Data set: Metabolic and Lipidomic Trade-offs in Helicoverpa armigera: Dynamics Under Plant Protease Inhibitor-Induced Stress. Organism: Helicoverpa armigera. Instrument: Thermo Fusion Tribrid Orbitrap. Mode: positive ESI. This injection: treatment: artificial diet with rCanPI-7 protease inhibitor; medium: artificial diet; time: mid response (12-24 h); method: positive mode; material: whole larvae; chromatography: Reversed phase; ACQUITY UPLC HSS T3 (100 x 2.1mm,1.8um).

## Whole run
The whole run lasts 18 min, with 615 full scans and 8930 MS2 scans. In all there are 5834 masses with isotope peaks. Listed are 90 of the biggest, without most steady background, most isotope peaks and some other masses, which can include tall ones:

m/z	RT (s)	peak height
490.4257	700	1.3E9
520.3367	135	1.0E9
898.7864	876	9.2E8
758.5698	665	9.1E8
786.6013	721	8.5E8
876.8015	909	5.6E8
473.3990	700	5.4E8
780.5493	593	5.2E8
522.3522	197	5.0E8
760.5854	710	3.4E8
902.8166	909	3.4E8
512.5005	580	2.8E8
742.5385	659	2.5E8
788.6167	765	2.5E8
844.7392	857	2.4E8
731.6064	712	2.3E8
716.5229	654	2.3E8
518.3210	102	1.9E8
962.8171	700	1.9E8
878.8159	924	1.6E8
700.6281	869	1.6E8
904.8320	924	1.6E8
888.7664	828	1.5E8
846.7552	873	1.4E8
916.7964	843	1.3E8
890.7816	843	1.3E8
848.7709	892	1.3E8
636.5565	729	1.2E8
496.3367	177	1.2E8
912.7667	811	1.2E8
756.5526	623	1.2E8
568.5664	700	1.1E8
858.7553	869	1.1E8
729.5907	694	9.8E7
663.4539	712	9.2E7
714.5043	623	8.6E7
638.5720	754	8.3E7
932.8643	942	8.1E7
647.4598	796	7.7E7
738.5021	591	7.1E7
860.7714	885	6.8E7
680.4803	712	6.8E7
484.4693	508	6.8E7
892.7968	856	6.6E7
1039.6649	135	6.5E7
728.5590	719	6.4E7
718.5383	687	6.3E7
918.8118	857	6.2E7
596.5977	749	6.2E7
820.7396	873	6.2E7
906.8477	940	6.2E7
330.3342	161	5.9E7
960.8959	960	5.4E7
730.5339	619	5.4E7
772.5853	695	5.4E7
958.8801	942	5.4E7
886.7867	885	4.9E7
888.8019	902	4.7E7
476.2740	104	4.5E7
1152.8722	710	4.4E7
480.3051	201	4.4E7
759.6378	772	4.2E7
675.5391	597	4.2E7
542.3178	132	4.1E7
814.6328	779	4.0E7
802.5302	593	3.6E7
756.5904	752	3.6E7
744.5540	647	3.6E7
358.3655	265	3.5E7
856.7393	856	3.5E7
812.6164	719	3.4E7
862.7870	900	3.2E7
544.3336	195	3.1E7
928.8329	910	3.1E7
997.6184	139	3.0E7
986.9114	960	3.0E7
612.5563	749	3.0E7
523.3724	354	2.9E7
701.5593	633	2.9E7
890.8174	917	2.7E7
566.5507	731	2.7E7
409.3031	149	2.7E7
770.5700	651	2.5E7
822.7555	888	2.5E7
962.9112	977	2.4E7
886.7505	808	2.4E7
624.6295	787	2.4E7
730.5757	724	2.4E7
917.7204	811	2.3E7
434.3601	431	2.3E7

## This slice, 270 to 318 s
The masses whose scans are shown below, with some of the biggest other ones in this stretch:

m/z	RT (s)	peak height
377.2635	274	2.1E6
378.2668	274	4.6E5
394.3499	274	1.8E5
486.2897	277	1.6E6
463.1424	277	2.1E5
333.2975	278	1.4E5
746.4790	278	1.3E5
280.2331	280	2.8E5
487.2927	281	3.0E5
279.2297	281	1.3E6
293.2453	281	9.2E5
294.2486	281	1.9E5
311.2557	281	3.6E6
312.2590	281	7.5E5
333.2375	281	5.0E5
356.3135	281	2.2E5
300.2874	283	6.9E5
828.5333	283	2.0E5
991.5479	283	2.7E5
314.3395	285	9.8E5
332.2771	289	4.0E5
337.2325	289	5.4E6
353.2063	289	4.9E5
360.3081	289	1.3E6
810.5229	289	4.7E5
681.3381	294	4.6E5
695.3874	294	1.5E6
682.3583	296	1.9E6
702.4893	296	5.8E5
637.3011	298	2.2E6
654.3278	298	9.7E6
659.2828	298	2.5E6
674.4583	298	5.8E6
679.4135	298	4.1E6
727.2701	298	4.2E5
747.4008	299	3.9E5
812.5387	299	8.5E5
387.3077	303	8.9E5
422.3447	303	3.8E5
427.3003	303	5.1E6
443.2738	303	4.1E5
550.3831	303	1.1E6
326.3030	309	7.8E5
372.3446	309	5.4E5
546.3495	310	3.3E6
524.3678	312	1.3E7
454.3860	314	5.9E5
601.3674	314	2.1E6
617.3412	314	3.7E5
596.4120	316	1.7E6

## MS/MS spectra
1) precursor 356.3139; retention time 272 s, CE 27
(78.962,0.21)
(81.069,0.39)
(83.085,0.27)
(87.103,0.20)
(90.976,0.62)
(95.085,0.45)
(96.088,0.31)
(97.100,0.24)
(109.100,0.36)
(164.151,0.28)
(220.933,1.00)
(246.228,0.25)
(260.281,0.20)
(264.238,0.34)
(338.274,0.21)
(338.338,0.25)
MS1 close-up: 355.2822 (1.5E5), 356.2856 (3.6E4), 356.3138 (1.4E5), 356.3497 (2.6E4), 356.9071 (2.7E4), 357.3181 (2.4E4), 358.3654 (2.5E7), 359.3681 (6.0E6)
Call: By mass alone: 109.100 C8H13+, 97.100 C7H13+, 95.085 C7H11+, 83.085 C6H11+, 81.069 C6H9+.

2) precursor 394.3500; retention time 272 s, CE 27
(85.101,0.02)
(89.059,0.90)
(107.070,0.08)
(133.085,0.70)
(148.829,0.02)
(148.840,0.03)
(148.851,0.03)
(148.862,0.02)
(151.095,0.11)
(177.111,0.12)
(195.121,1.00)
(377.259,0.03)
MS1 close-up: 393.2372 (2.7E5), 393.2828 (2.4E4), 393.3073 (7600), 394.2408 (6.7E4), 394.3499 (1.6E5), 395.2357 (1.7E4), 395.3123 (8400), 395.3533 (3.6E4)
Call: Ion C21H48NO5+, likely [M+NH4]+ of C21H44O5; structure open. Estimated probability 0.91. Class: Organooxygen compounds. This scan alone may not settle the call.
Structure candidates for C21H44O5 [M+NH4]+, most likely first:
  2-[2-[2-(2-tridecoxyethoxy)ethoxy]ethoxy]ethanol, CCCCCCCCCCCCCOCCOCCOCCOCCO 0.12
  2-[2-[2-(2-tridecan-7-yloxyethoxy)ethoxy]ethoxy]ethanol, CCCCCCC(CCCCCC)OCCOCCOCCOCCO 0.06
  CCCCCCCCCCCC(C)OCCOCCOCCOCCO (in silico) 0.04
  other 0.78
Peak formulas, by exact mass:
  107.070: C4H11O3+
  151.095: C6H15O4+
  195.121: C8H19O5+ (C13H29N lost)

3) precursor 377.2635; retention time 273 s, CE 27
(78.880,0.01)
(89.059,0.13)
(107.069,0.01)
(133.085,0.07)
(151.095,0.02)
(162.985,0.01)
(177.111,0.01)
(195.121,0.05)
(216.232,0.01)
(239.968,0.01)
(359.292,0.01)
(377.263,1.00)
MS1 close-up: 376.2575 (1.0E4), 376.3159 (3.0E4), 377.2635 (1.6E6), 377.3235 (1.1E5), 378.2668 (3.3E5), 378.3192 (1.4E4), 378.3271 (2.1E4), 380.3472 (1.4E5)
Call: A weak lead: MG 18:2, C21H38O4, [M+Na]+. This ion alone may not settle the call. Estimated probability 0.66.
Peak formulas, by exact mass:
  107.069: C4H11O3+
  151.095: C6H15O4+
  377.263: C21H38NaO4+ (precursor)

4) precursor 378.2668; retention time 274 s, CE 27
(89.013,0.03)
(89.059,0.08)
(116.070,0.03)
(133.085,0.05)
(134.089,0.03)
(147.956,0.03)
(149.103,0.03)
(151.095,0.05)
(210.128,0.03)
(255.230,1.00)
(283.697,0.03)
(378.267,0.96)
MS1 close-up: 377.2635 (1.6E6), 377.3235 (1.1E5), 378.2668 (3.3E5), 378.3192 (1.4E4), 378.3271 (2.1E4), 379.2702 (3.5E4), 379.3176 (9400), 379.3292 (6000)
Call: Candidate ion formulas, none certain: C19H40NO4S+ 0.56; C22H36NO4+ 0.11. If right, neutral C19H39NO4S, [M+H]+. Under C19H40NO4S+: peaks explained: 255.230 C16H31O2+, 151.095 C6H15O4+.

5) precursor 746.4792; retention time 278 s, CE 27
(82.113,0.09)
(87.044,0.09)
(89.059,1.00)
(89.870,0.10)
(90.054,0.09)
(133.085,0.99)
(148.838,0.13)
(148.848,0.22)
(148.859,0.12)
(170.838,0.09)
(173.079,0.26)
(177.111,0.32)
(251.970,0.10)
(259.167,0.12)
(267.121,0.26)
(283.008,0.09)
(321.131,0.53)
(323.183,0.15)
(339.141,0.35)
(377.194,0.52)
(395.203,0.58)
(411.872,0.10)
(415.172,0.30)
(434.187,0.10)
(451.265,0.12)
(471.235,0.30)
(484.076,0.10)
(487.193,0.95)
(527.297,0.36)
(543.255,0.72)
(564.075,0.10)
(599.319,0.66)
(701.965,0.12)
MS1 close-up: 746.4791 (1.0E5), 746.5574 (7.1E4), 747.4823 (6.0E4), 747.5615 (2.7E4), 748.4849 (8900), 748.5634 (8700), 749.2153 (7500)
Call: Tentative composition C42H68NO10+. Estimated probability 0.61.
Peak formulas, by exact mass:
  87.044: C4H7O2+
  173.079: C8H13O4+
  259.167: C17H23O2+
  267.121: C14H19O5+
  283.008: C11H7O9+
  321.131: C17H21O6+
  323.183: C18H27O5+
  339.141: C17H23O7+
  377.194: C21H29O6+
  395.203: C21H31O7+
  415.172: C23H27O7+
  451.265: C25H39O7+
  471.235: C27H35O7+
  527.297: C31H43O7+

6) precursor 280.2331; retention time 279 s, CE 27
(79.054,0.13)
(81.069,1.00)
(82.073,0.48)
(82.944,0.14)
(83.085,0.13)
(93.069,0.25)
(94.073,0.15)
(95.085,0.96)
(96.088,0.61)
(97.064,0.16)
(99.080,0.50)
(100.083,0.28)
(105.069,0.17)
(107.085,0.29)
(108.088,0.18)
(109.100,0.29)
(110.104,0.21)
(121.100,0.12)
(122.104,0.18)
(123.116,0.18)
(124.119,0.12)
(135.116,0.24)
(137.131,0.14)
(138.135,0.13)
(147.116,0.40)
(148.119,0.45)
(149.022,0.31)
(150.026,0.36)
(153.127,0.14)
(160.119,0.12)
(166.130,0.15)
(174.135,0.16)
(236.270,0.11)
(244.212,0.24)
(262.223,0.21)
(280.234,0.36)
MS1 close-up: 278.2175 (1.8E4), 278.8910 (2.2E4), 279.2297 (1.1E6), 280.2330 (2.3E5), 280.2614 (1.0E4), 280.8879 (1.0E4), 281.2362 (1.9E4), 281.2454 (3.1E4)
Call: The ion is C18H31O2+. What was isolated is the M+1 isotope of that ion. Estimated probability 0.95.

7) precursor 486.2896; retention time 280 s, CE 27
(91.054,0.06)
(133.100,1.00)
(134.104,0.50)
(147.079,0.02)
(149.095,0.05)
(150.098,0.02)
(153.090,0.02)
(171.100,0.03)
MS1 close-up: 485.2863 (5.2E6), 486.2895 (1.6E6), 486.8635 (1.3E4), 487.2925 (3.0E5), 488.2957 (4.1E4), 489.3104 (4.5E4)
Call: [M+H]+ of C29H40O6; best candidate, uncertain: CCCc1ccc(C2OC(C(O)CO)C3OC(c4ccc(CCC)cc4)OC(CCC)C3O2)cc1. What was isolated is the M+1 isotope of that ion. Estimated probability 0.59.

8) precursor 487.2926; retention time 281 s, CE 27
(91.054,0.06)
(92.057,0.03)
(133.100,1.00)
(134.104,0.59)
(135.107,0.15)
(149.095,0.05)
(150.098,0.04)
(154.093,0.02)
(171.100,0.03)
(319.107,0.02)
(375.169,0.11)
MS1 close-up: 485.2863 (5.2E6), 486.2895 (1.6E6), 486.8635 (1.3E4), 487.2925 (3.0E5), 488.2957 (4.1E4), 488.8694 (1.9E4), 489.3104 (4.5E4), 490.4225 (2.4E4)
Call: By mass alone: 133.100 C10H13+, 91.054 C7H7+.

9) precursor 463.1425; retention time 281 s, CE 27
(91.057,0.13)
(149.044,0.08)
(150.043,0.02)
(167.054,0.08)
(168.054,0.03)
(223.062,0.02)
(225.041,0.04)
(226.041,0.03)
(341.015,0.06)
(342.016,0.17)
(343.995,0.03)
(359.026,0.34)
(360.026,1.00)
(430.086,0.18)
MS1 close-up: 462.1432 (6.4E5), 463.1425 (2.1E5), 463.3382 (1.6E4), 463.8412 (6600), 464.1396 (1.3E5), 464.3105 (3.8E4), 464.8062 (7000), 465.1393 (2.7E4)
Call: Reads as siloxane background ion. This scan alone may not settle the call. Estimated probability 0.93.

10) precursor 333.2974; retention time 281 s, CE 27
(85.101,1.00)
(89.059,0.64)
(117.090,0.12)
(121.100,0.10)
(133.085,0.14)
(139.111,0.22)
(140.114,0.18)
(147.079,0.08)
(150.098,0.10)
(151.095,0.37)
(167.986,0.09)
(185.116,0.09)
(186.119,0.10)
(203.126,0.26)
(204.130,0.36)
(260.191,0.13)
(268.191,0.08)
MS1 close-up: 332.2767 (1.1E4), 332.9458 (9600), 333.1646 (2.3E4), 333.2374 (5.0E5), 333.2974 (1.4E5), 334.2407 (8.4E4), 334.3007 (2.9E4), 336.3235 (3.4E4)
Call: The ion is C19H41O4+. This scan alone may not settle the call. Estimated probability 0.93. The spectrum may be mixed.
Structure candidates for C19H40O4 [M+H]+, most likely first:
  2-[2-(2-tridecoxyethoxy)ethoxy]ethanol, CCCCCCCCCCCCCOCCOCCOCCO 0.31
  other 0.69
Peak formulas, by exact mass:
  85.101: C6H13+
  117.090: C6H13O2+
  121.100: C9H13+
  139.111: C9H15O+
  151.095: C6H15O4+ (C13H26 lost)

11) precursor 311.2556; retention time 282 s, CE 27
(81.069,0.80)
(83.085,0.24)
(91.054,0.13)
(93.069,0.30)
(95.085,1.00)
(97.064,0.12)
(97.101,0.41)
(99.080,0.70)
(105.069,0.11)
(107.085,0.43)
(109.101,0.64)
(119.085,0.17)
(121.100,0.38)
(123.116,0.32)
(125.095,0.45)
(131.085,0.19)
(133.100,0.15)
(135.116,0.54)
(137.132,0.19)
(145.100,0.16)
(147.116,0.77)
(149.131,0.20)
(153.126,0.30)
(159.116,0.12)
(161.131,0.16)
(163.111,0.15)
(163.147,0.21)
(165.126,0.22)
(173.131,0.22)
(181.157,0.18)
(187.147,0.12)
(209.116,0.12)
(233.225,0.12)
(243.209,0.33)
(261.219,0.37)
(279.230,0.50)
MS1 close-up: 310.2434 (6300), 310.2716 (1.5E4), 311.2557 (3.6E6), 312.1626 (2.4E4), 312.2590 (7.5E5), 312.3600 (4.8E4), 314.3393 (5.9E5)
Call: A weak lead: FA 18:2;O methyl ester, C19H34O3, [M+H]+. Estimated probability 0.52.
Peak formulas, by exact mass:
  81.069: C6H9+
  83.085: C6H11+
  91.054: C7H7+
  93.069: C7H9+
  95.085: C7H11+
  97.064: C6H9O+
  97.101: C7H13+
  99.080: C6H11O+
  105.069: C8H9+
  107.085: C8H11+
  109.101: C8H13+
  119.085: C9H11+
  121.100: C9H13+ (C10H22O3 lost)
  123.116: C9H15+ (C10H20O3 lost)
  125.095: C8H13O+ (C11H22O2 lost)
  131.085: C10H11+
  133.100: C10H13+
  135.116: C10H15+ (C9H20O3 lost)
  137.132: C10H17+ (C9H18O3 lost)
  145.100: C11H13+
  147.116: C11H15+
  149.131: C11H17+ (C8H18O3 lost)
  153.126: C10H17O+ (C9H18O2 lost)
  159.116: C12H15+
  161.131: C12H17+
  163.111: C11H15O+
  163.147: C12H19+ (C7H16O3 lost)
  165.126: C11H17O+ (C8H18O2 lost)
  181.157: C12H21O+ (C7H14O2 lost)
  233.225: C17H29+ (C2H6O3 lost)
  243.209: C18H27+
  261.219: C18H29O+
  279.230: C18H31O2+ (CH4O lost)

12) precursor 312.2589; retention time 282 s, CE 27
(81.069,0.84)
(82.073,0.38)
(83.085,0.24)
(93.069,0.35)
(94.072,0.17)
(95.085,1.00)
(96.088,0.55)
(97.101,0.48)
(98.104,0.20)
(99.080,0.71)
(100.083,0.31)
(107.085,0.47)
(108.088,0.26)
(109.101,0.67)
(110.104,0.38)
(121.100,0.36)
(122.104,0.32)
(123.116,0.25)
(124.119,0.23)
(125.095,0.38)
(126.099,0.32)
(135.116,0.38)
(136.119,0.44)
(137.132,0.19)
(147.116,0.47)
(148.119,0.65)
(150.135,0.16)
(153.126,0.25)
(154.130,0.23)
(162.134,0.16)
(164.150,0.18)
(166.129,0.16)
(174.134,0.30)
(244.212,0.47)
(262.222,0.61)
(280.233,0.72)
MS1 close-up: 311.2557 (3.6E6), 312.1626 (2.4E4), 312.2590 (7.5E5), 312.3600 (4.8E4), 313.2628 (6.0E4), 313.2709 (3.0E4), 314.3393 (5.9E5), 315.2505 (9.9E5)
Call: Tentative composition C19H35O3+. What was isolated is the M+1 isotope of that ion.

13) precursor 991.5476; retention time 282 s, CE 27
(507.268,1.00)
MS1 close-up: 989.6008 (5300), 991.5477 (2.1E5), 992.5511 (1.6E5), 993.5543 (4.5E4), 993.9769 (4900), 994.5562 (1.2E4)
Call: Tentative composition C58H80NaO12+. This ion alone may not settle the call. Estimated probability 0.57.

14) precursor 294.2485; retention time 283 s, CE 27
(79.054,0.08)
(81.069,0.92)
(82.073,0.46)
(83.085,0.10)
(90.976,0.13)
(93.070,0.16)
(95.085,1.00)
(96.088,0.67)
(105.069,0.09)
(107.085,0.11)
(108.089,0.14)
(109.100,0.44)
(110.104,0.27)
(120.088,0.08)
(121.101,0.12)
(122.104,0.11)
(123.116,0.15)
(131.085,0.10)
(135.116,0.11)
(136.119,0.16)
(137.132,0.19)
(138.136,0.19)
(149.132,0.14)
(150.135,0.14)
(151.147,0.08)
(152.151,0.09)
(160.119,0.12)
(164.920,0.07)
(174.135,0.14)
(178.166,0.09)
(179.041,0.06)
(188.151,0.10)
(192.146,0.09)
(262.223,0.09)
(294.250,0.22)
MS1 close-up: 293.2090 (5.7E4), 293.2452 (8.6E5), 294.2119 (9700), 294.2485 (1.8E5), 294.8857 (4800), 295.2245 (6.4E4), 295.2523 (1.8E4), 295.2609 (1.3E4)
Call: Tentative composition C19H33O2+. What was isolated is the M+1 isotope of that ion. Estimated probability 0.76.

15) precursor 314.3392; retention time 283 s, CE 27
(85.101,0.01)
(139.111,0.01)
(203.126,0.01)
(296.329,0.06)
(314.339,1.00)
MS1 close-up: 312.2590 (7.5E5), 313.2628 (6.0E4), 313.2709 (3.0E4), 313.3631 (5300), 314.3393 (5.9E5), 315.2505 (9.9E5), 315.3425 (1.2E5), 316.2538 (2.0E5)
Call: The ion is C20H44NO+. This scan alone may not settle the call. Estimated probability 0.96.
Structure candidates for C20H43NO [M+H]+, most likely first:
  Paecilaminol, CCC(C)CC(C)CCCCCCCCCCC(O)C(C)N 0.16
  other 0.84
Peak formulas, by exact mass:
  85.101: C6H13+
  296.329: C20H42N+ (H2O lost)
  314.339: C20H44NO+ (precursor)

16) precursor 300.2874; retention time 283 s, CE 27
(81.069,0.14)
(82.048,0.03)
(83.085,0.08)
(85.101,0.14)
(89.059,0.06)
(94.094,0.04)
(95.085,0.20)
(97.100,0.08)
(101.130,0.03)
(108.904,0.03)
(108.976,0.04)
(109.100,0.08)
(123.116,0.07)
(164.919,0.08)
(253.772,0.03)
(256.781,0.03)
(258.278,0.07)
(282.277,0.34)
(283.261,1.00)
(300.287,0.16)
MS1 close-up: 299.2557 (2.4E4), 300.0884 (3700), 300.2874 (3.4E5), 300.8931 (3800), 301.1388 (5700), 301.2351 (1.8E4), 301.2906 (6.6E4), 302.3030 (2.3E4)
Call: [M+H]+ of C18H37NO2; probably Palmitoylethanolamide, CCCCCCCCCCCCCCCC(=O)NCCO or a near isomer. Estimated probability 0.75. Class: Organonitrogen compounds.
Peak formulas, by exact mass:
  81.069: C6H9+
  83.085: C6H11+
  85.101: C6H13+
  95.085: C7H11+
  97.100: C7H13+
  109.100: C8H13+
  123.116: C9H15+
  258.278: C16H36NO+ (C2H2O lost)
  282.277: C18H36NO+ (H2O lost)
  283.261: C18H35O2+ (NH3 lost)
  300.287: C18H38NO2+ (precursor)

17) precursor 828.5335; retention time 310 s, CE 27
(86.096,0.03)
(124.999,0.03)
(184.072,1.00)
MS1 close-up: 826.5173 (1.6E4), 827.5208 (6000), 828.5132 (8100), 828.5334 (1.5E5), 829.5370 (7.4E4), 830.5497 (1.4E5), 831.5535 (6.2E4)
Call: [M+H]+ of C44H78NO11P; a weak lead is CCCCCC=CCC1C(=CC2OC2CCCC(=O)OC(COC(=O)CCCCCCCCCCCCCCC)COP(=O)([O-])OCC[N+](C)(C)C)C(=O)CC1O or something close to it. Estimated probability 0.51. Class: Glycerophospholipids.
Structure candidates for C44H78NO11P [M+H]+, most likely first:
  CCCCCC=CCC1C(=CC2OC2CCCC(=O)OC(COC(=O)CCCCCCCCCCCCCCC)COP(=O)([O-])OCC[N+](C)(C)C)C(=O)CC1O 0.42
  CCCCCCC=CCCCCCCCC(=O)OCC(COP(=O)([O-])OCC[N+](C)(C)C)OC(=O)CCCC=CCC1C(O)CC(=O)C1C=CC(O)CCCCC 0.04
  CCCCCCC=CCCCCCCCC(=O)OC(COC(=O)CCCC=CCC1C(O)CC(=O)C1C=CC(O)CCCCC)COP(=O)([O-])OCC[N+](C)(C)C 0.04
  other 0.50
Peak formulas, by exact mass:
  184.072: C5H15NO4P+

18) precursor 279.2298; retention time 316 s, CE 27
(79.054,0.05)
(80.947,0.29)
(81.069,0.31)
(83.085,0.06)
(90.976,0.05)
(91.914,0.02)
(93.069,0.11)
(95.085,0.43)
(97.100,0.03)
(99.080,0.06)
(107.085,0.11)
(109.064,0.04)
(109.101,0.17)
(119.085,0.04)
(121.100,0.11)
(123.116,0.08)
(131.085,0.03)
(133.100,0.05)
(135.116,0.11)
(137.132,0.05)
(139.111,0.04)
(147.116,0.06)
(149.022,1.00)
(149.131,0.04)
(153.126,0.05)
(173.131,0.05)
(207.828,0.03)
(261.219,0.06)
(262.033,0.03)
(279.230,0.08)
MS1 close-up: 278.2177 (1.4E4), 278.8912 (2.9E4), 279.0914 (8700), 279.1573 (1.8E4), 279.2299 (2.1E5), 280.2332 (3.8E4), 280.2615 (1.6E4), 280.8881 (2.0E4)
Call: The ion is C18H31O2+. Estimated probability 1.00. Class: Fatty Acyls.
Peak formulas, by exact mass:
  79.054: C6H7+
  81.069: C6H9+ (C12H22O2 lost)
  83.085: C6H11+ (C12H20O2 lost)
  93.069: C7H9+ (C11H22O2 lost)
  95.085: C7H11+ (C11H20O2 lost)
  99.080: C6H11O+ (C12H20O lost)
  107.085: C8H11+ (C10H20O2 lost)
  109.101: C8H13+ (C10H18O2 lost)
  121.100: C9H13+ (C9H18O2 lost)
  123.116: C9H15+ (C9H16O2 lost)
  133.100: C10H13+ (C8H18O2 lost)
  135.116: C10H15+ (C8H16O2 lost)
  137.132: C10H17+ (C8H14O2 lost)
  147.116: C11H15+ (C7H16O2 lost)
  149.131: C11H17+ (C7H14O2 lost)
  153.126: C10H17O+ (C8H14O lost)
  261.219: C18H29O+ (H2O lost)
  279.230: C18H31O2+ (precursor)

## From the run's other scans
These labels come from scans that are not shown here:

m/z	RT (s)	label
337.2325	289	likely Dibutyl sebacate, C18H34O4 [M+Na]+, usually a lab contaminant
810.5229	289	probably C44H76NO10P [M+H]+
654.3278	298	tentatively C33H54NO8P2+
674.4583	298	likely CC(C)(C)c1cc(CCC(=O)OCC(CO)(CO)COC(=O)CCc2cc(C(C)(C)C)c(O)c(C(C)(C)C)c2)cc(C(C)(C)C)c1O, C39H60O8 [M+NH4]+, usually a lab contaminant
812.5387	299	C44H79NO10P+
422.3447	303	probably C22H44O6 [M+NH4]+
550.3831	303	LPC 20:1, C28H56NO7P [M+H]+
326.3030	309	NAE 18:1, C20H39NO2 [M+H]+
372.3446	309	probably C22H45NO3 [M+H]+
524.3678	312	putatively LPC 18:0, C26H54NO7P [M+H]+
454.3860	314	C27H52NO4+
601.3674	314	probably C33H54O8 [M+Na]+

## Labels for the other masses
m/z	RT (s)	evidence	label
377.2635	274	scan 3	tentatively MG 18:2, C21H38O4 [M+Na]+
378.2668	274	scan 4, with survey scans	probably an isotope peak of 377.2635
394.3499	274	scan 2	probably C21H44O5 [M+NH4]+
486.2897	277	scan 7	perhaps an isotope peak of C29H41O6+
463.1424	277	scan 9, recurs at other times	probably a siloxane background ion (perhaps background, or a peak's tail)
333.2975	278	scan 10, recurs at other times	probably C19H41O4+ (the spectrum may be mixed) (perhaps background, or a peak's tail)
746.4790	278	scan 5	tentatively C42H68NO10+
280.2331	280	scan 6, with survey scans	probably an isotope peak of 279.2297
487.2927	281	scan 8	unlabelled
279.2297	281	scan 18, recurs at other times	C18H31O2+ (perhaps background, or a peak's tail)
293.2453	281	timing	probably [M+H-H2O]+ of the molecule that gives 311.2557 (tentatively FA 18:2;O methyl ester)
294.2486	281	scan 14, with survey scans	probably an isotope peak of 293.2453
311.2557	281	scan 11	tentatively FA 18:2;O methyl ester, C19H34O3 [M+H]+
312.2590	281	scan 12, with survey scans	probably an isotope peak of 311.2557
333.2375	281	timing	probably [M+Na]+ of the molecule that gives 311.2557 (tentatively FA 18:2;O methyl ester)
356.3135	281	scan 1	unlabelled
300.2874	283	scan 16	likely Palmitoylethanolamide or an isomer, C18H37NO2 [M+H]+
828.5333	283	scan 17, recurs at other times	tentatively CCCCCC=CCC1C(=CC2OC2CCCC(=O)OC(COC(=O)CCCCCCCCCCCCCCC)COP(=O)([O-])OCC[N+](C)(C)C)C(=O)CC1O or an isomer, C44H78NO11P [M+H]+ (perhaps background, or a peak's tail)
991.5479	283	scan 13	tentatively C58H80NaO12+
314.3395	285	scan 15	probably C20H44NO+
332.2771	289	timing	probably [M+NH4]+ of the molecule that gives 337.2325 (likely Dibutyl sebacate), usually a lab contaminant
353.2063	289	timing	probably [M+K]+ of the molecule that gives 337.2325 (likely Dibutyl sebacate), usually a lab contaminant
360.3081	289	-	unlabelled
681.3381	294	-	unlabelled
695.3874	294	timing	probably [M+K]+ of the molecule that gives 674.4583 (C39H60O8), usually a lab contaminant
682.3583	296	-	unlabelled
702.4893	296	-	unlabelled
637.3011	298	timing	probably [M+H]+ of the molecule that gives 654.3278 (tentatively C33H50O8P2)
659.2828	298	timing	probably [M+Na]+ of the molecule that gives 654.3278 (tentatively C33H50O8P2)
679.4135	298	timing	probably [M+Na]+ of the molecule that gives 674.4583 (C39H60O8), usually a lab contaminant
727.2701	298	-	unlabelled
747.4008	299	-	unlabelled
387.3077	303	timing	probably [M+H-H2O]+ of the molecule that gives 422.3447 (C22H44O6)
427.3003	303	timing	probably [M+Na]+ of the molecule that gives 422.3447 (C22H44O6)
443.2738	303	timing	probably [M+K]+ of the molecule that gives 422.3447 (C22H44O6)
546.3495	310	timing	probably [M+Na]+ of the molecule that gives 524.3678 (putatively LPC 18:0)
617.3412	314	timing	probably [M+K]+ of the molecule that gives 601.3674 (C33H54O8)
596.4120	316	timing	probably [M+NH4]+ of the molecule that gives 601.3674 (C33H54O8)

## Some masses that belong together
- At 281 s, 3 masses probably come from one molecule, tentatively FA 18:2;O methyl ester (C19H34O3): 311.2557 [M+H]+, 333.2375 [M+Na]+ and 293.2453 [M+H-H2O]+.
- At 289 s, 3 masses probably come from one molecule, likely Dibutyl sebacate (C18H34O4), usually a lab contaminant: 337.2325 [M+Na]+, 332.2771 [M+NH4]+ and 353.2063 [M+K]+.
- At 298 s, 3 masses probably come from one molecule, likely CC(C)(C)c1cc(CCC(=O)OCC(CO)(CO)COC(=O)CCc2cc(C(C)(C)C)c(O)c(C(C)(C)C)c2)cc(C(C)(C)C)c1O (C39H60O8), usually a lab contaminant: 674.4583 [M+NH4]+, 679.4135 [M+Na]+ and 695.3874 [M+K]+.
- At 298 s, 3 masses probably come from one molecule, C33H50O8P2: 654.3278 [M+NH4]+, 637.3011 [M+H]+ and 659.2828 [M+Na]+.
- At 303 s, 4 masses probably come from one molecule, C22H44O6: 422.3447 [M+NH4]+, 427.3003 [M+Na]+, 443.2738 [M+K]+ and 387.3077 [M+H-H2O]+.
- At 312 s, 2 masses probably come from one molecule, putatively LPC 18:0 (C26H54NO7P): 524.3678 [M+H]+ and 546.3495 [M+Na]+.
- At 314 s, 3 masses probably come from one molecule, C33H54O8: 601.3674 [M+Na]+, 596.4120 [M+NH4]+ and 617.3412 [M+K]+.